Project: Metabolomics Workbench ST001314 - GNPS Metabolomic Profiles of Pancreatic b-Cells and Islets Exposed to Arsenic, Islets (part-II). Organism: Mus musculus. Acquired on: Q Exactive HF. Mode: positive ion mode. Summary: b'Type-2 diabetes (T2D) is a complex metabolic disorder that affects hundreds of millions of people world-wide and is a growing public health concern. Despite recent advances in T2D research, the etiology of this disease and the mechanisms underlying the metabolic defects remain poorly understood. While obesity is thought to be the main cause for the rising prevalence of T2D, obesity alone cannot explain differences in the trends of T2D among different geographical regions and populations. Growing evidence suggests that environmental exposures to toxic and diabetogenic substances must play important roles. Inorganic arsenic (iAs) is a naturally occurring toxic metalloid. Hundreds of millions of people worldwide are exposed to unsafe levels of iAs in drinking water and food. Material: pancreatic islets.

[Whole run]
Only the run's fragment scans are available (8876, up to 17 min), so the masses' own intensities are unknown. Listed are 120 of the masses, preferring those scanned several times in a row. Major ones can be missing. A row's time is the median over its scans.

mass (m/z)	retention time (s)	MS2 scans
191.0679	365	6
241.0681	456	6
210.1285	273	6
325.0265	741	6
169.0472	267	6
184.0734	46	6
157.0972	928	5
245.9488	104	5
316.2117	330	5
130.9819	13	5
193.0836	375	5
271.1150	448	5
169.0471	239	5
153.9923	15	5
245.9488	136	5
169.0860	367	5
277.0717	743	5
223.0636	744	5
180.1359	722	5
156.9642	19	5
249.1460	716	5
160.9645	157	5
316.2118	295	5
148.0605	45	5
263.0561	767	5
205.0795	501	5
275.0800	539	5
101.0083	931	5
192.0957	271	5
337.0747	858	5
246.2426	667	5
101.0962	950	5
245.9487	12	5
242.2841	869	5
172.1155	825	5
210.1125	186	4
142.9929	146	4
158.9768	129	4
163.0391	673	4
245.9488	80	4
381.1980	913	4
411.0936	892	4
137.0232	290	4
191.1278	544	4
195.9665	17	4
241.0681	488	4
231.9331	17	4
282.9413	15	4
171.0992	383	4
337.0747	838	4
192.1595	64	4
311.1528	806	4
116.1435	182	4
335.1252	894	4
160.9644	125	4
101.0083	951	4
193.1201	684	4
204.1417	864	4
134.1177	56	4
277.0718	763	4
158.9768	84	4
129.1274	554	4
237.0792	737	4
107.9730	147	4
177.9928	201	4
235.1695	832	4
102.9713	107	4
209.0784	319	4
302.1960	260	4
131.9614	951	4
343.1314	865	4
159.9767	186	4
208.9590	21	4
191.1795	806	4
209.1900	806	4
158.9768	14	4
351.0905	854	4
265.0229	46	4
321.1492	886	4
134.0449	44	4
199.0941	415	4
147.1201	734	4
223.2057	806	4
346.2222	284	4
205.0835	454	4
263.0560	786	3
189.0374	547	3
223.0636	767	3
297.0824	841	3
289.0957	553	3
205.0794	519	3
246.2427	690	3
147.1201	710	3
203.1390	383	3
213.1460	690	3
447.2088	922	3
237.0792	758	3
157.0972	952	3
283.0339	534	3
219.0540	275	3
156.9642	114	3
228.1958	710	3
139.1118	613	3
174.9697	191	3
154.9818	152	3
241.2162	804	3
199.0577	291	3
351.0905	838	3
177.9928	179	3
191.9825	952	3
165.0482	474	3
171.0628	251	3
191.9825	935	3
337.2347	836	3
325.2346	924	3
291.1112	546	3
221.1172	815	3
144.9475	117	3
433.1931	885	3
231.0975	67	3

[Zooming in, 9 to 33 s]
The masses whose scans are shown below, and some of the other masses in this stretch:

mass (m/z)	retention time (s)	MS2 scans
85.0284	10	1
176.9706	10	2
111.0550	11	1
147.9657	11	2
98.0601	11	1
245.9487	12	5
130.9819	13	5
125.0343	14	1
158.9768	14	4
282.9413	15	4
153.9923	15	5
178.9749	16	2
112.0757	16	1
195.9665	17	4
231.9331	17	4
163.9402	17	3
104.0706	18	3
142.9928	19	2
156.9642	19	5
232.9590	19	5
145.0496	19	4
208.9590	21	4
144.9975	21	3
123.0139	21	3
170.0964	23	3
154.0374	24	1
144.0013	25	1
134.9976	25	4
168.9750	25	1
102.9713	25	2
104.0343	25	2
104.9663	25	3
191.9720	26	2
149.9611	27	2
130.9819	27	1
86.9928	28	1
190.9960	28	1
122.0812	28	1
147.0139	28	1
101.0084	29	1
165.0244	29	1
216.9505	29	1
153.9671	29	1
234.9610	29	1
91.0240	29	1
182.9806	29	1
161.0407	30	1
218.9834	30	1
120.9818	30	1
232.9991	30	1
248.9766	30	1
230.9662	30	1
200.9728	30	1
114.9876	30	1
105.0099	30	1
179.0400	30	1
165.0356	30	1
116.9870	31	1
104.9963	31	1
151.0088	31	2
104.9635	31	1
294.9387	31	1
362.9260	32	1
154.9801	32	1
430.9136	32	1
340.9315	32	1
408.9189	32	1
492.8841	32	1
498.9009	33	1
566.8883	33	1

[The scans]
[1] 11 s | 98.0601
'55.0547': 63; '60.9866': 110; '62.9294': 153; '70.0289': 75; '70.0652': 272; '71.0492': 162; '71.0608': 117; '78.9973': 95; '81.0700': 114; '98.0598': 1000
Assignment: Assigned ions: 71.0492 C4H7O+, 70.0652 C4H8N+, 70.0289 C3H4NO+, 55.0547 C4H7+. Ion formula C5H8NO+; adduct and structure open.

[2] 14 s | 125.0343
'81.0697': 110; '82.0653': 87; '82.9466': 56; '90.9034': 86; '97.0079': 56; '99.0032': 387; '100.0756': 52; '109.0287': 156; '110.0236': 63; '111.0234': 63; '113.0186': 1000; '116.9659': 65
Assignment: No confident match or formula.

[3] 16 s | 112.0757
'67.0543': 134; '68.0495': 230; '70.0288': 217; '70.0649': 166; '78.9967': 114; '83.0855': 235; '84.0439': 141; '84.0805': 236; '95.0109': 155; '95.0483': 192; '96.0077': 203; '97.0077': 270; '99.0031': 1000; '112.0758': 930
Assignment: Assigned ions: 84.0805 C5H10N+, 68.0495 C4H6N+. Ion formula C6H10NO+; adduct and structure open.

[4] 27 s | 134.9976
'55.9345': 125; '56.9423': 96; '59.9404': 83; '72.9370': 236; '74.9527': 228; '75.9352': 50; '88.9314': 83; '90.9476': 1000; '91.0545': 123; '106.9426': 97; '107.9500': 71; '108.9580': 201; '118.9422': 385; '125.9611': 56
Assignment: Reads as inorganic or metal-containing ion.

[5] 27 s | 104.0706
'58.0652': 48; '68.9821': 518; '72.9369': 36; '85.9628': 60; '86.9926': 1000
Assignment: Tentative composition C4H10NO2+. Much of the strong signal is not assigned to this ion.

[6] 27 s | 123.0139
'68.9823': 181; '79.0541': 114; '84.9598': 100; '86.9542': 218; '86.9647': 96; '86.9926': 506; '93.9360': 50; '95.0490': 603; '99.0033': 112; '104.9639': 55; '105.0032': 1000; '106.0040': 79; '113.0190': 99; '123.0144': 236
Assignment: Neutral losses: H2O to 105.0032, 2 H2O to 86.9926, 3 H2O to 68.9823.

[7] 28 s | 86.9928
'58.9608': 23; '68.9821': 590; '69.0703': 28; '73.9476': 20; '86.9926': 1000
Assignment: Reads as inorganic or metal-containing ion.

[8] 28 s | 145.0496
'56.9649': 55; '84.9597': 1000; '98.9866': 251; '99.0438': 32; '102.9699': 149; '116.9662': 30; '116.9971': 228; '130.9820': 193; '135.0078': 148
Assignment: Tentative composition C6H9O4+. Much of the strong signal is not assigned to this ion.

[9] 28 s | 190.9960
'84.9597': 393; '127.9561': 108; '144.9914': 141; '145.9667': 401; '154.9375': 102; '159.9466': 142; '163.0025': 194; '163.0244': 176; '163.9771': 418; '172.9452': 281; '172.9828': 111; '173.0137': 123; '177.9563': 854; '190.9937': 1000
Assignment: Reads as inorganic or metal-containing ion.

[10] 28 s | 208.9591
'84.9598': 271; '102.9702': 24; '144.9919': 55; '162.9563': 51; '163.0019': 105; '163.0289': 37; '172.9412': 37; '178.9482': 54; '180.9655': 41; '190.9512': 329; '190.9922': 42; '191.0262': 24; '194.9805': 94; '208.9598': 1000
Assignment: Reads as inorganic or metal-containing ion.

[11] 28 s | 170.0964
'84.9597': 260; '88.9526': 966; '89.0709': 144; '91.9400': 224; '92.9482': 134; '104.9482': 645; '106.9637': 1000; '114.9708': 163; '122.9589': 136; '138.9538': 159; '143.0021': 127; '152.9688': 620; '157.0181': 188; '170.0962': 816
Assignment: Tentative composition C12H12N+. Much of the strong signal is not assigned to this ion.

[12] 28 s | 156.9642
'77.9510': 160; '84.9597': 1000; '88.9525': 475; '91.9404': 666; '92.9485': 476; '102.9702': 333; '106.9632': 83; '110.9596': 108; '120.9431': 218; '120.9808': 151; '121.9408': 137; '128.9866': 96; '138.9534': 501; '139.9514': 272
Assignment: Reads as inorganic or metal-containing ion.

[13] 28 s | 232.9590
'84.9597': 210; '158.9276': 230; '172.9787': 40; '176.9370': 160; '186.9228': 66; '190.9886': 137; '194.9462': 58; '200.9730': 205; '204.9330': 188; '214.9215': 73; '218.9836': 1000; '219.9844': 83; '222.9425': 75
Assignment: Reads as inorganic or metal-containing ion.

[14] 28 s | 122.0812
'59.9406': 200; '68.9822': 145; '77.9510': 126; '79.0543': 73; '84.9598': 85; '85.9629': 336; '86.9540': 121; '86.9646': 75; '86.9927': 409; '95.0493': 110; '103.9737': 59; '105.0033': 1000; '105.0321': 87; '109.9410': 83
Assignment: Tentative composition C4H12NO3+. Another ion of the same compound would help confirm this. Much of the strong signal is not assigned to this ion.

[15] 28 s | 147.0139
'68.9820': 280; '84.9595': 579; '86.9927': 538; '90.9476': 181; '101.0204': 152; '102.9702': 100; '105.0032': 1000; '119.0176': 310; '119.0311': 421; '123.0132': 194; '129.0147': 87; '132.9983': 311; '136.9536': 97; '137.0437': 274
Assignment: Likely magnesium adduct ion: MgC3H7O5+.

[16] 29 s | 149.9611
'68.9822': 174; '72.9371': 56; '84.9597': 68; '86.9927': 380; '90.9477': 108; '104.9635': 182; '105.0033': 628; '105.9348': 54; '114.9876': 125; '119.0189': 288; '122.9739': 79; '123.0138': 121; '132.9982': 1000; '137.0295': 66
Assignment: Reads as inorganic or metal-containing ion.

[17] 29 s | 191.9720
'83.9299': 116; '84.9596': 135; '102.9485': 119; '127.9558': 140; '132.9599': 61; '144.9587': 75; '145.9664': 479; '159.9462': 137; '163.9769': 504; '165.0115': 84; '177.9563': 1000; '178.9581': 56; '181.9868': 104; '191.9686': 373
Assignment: Reads as inorganic or metal-containing ion.

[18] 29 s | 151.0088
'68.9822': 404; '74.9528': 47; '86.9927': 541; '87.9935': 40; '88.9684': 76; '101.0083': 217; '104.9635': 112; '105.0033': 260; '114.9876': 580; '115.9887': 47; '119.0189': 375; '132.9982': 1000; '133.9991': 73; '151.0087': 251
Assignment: Likely magnesium adduct ion: MgC2H7O6+.

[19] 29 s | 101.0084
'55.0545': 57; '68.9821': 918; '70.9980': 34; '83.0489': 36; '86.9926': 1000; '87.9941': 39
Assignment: Likely magnesium adduct ion: MgC2H5O3+.

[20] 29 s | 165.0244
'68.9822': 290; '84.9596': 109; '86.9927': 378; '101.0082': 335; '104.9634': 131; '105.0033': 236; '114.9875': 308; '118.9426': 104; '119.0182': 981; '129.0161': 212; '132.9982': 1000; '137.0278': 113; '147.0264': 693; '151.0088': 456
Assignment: Neutral losses: CH4O to 132.9982, CH2O2 to 119.0182, C2H4O2 to 105.0033, CH2O2 + H2O to 101.0082.

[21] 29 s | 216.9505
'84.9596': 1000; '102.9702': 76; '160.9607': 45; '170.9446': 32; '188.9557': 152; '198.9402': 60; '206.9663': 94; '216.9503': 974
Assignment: Reads as inorganic or metal-containing ion.

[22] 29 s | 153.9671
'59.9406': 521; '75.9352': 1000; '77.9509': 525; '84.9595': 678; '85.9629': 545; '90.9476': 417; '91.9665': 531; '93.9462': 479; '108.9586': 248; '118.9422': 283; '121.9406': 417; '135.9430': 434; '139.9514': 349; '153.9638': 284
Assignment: Reads as inorganic or metal-containing ion.

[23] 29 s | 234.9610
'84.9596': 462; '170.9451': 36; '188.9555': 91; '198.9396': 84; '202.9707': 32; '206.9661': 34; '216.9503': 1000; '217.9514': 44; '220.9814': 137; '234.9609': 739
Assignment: Reads as inorganic or metal-containing ion.

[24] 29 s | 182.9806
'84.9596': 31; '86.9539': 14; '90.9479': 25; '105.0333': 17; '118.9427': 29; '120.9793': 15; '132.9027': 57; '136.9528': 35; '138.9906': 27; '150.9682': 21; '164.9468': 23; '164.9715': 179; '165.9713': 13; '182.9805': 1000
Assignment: Reads as inorganic or metal-containing ion.

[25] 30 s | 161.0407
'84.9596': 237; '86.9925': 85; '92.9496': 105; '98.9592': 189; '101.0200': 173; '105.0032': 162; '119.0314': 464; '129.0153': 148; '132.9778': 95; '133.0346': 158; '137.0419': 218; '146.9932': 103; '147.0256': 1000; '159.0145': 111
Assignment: Neutral losses: CH4O to 129.0153, C2H4O2 to 101.0200.

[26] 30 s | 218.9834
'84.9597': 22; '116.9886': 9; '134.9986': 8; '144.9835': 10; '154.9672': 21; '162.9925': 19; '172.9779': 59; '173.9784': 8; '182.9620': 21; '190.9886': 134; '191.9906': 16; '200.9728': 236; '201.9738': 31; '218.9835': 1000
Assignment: Tentative composition C7H4N2NaO3S+. The call may need more than this one scan.

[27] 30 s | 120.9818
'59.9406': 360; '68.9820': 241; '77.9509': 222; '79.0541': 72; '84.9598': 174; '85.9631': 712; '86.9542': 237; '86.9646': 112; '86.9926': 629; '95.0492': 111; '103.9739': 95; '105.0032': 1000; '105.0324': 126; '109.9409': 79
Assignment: Reads as inorganic or metal-containing ion.

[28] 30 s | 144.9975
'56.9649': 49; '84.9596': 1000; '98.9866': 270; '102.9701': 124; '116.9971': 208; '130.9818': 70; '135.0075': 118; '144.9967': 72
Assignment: Reads as inorganic or metal-containing ion.

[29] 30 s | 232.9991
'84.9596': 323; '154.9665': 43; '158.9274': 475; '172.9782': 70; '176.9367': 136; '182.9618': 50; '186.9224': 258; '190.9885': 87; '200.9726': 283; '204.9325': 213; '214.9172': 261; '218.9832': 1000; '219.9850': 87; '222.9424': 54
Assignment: Reads as inorganic or metal-containing ion.

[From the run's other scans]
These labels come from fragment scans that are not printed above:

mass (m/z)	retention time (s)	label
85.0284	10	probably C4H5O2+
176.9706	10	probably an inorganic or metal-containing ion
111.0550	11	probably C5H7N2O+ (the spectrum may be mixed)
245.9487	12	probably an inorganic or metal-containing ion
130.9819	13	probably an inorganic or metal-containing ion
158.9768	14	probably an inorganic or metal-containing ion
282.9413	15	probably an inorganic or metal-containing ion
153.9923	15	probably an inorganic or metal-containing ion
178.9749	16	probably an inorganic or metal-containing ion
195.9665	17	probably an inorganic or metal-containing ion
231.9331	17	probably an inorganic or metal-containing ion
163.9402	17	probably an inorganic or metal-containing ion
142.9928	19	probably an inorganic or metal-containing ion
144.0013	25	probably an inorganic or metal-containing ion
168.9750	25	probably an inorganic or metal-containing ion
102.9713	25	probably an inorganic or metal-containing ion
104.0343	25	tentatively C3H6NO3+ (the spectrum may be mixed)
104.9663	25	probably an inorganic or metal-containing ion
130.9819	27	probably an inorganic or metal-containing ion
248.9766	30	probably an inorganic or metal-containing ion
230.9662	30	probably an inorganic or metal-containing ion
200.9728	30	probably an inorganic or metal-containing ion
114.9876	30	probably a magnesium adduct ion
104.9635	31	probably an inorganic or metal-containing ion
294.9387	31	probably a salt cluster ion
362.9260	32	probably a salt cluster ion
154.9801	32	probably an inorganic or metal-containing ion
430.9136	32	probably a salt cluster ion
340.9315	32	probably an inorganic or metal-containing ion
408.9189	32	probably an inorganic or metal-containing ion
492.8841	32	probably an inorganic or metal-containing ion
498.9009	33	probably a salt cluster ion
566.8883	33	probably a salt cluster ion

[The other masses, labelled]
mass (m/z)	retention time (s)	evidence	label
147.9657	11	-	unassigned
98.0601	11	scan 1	probably C5H8NO+
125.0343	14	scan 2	unassigned
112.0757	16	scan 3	probably C6H10NO+
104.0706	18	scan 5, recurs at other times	tentatively C4H10NO2+ (the spectrum may be mixed) (perhaps background, or a peak's tail)
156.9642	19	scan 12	probably an inorganic or metal-containing ion
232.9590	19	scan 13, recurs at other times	probably an inorganic or metal-containing ion (perhaps background, or a peak's tail)
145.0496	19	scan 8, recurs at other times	tentatively C6H9O4+ (the spectrum may be mixed) (perhaps background, or a peak's tail)
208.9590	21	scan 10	probably an inorganic or metal-containing ion
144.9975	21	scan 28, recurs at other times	probably an inorganic or metal-containing ion (perhaps background, or a peak's tail)
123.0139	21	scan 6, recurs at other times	unassigned (perhaps background, or a peak's tail)
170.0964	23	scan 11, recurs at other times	tentatively C12H12N+ (the spectrum may be mixed) (perhaps background, or a peak's tail)
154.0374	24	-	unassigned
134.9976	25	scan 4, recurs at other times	probably an inorganic or metal-containing ion (perhaps background, or a peak's tail)
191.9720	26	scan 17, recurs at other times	probably an inorganic or metal-containing ion (perhaps background, or a peak's tail)
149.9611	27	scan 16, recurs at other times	probably an inorganic or metal-containing ion (perhaps background, or a peak's tail)
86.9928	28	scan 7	probably an inorganic or metal-containing ion
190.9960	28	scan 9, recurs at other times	probably an inorganic or metal-containing ion (perhaps background, or a peak's tail)
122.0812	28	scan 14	tentatively C4H12NO3+ (the spectrum may be mixed)
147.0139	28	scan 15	probably a magnesium adduct ion
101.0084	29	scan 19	probably a magnesium adduct ion
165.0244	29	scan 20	unassigned
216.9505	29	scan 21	probably an inorganic or metal-containing ion
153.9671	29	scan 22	probably an inorganic or metal-containing ion
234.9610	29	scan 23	probably an inorganic or metal-containing ion
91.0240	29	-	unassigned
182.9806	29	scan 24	probably an inorganic or metal-containing ion
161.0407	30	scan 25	unassigned
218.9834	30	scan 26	tentatively C7H4N2NaO3S+
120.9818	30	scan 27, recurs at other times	probably an inorganic or metal-containing ion (perhaps background, or a peak's tail)
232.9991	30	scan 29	probably an inorganic or metal-containing ion
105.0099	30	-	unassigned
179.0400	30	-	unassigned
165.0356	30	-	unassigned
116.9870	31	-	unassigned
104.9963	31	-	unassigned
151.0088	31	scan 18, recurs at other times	probably a magnesium adduct ion (perhaps background, or a peak's tail)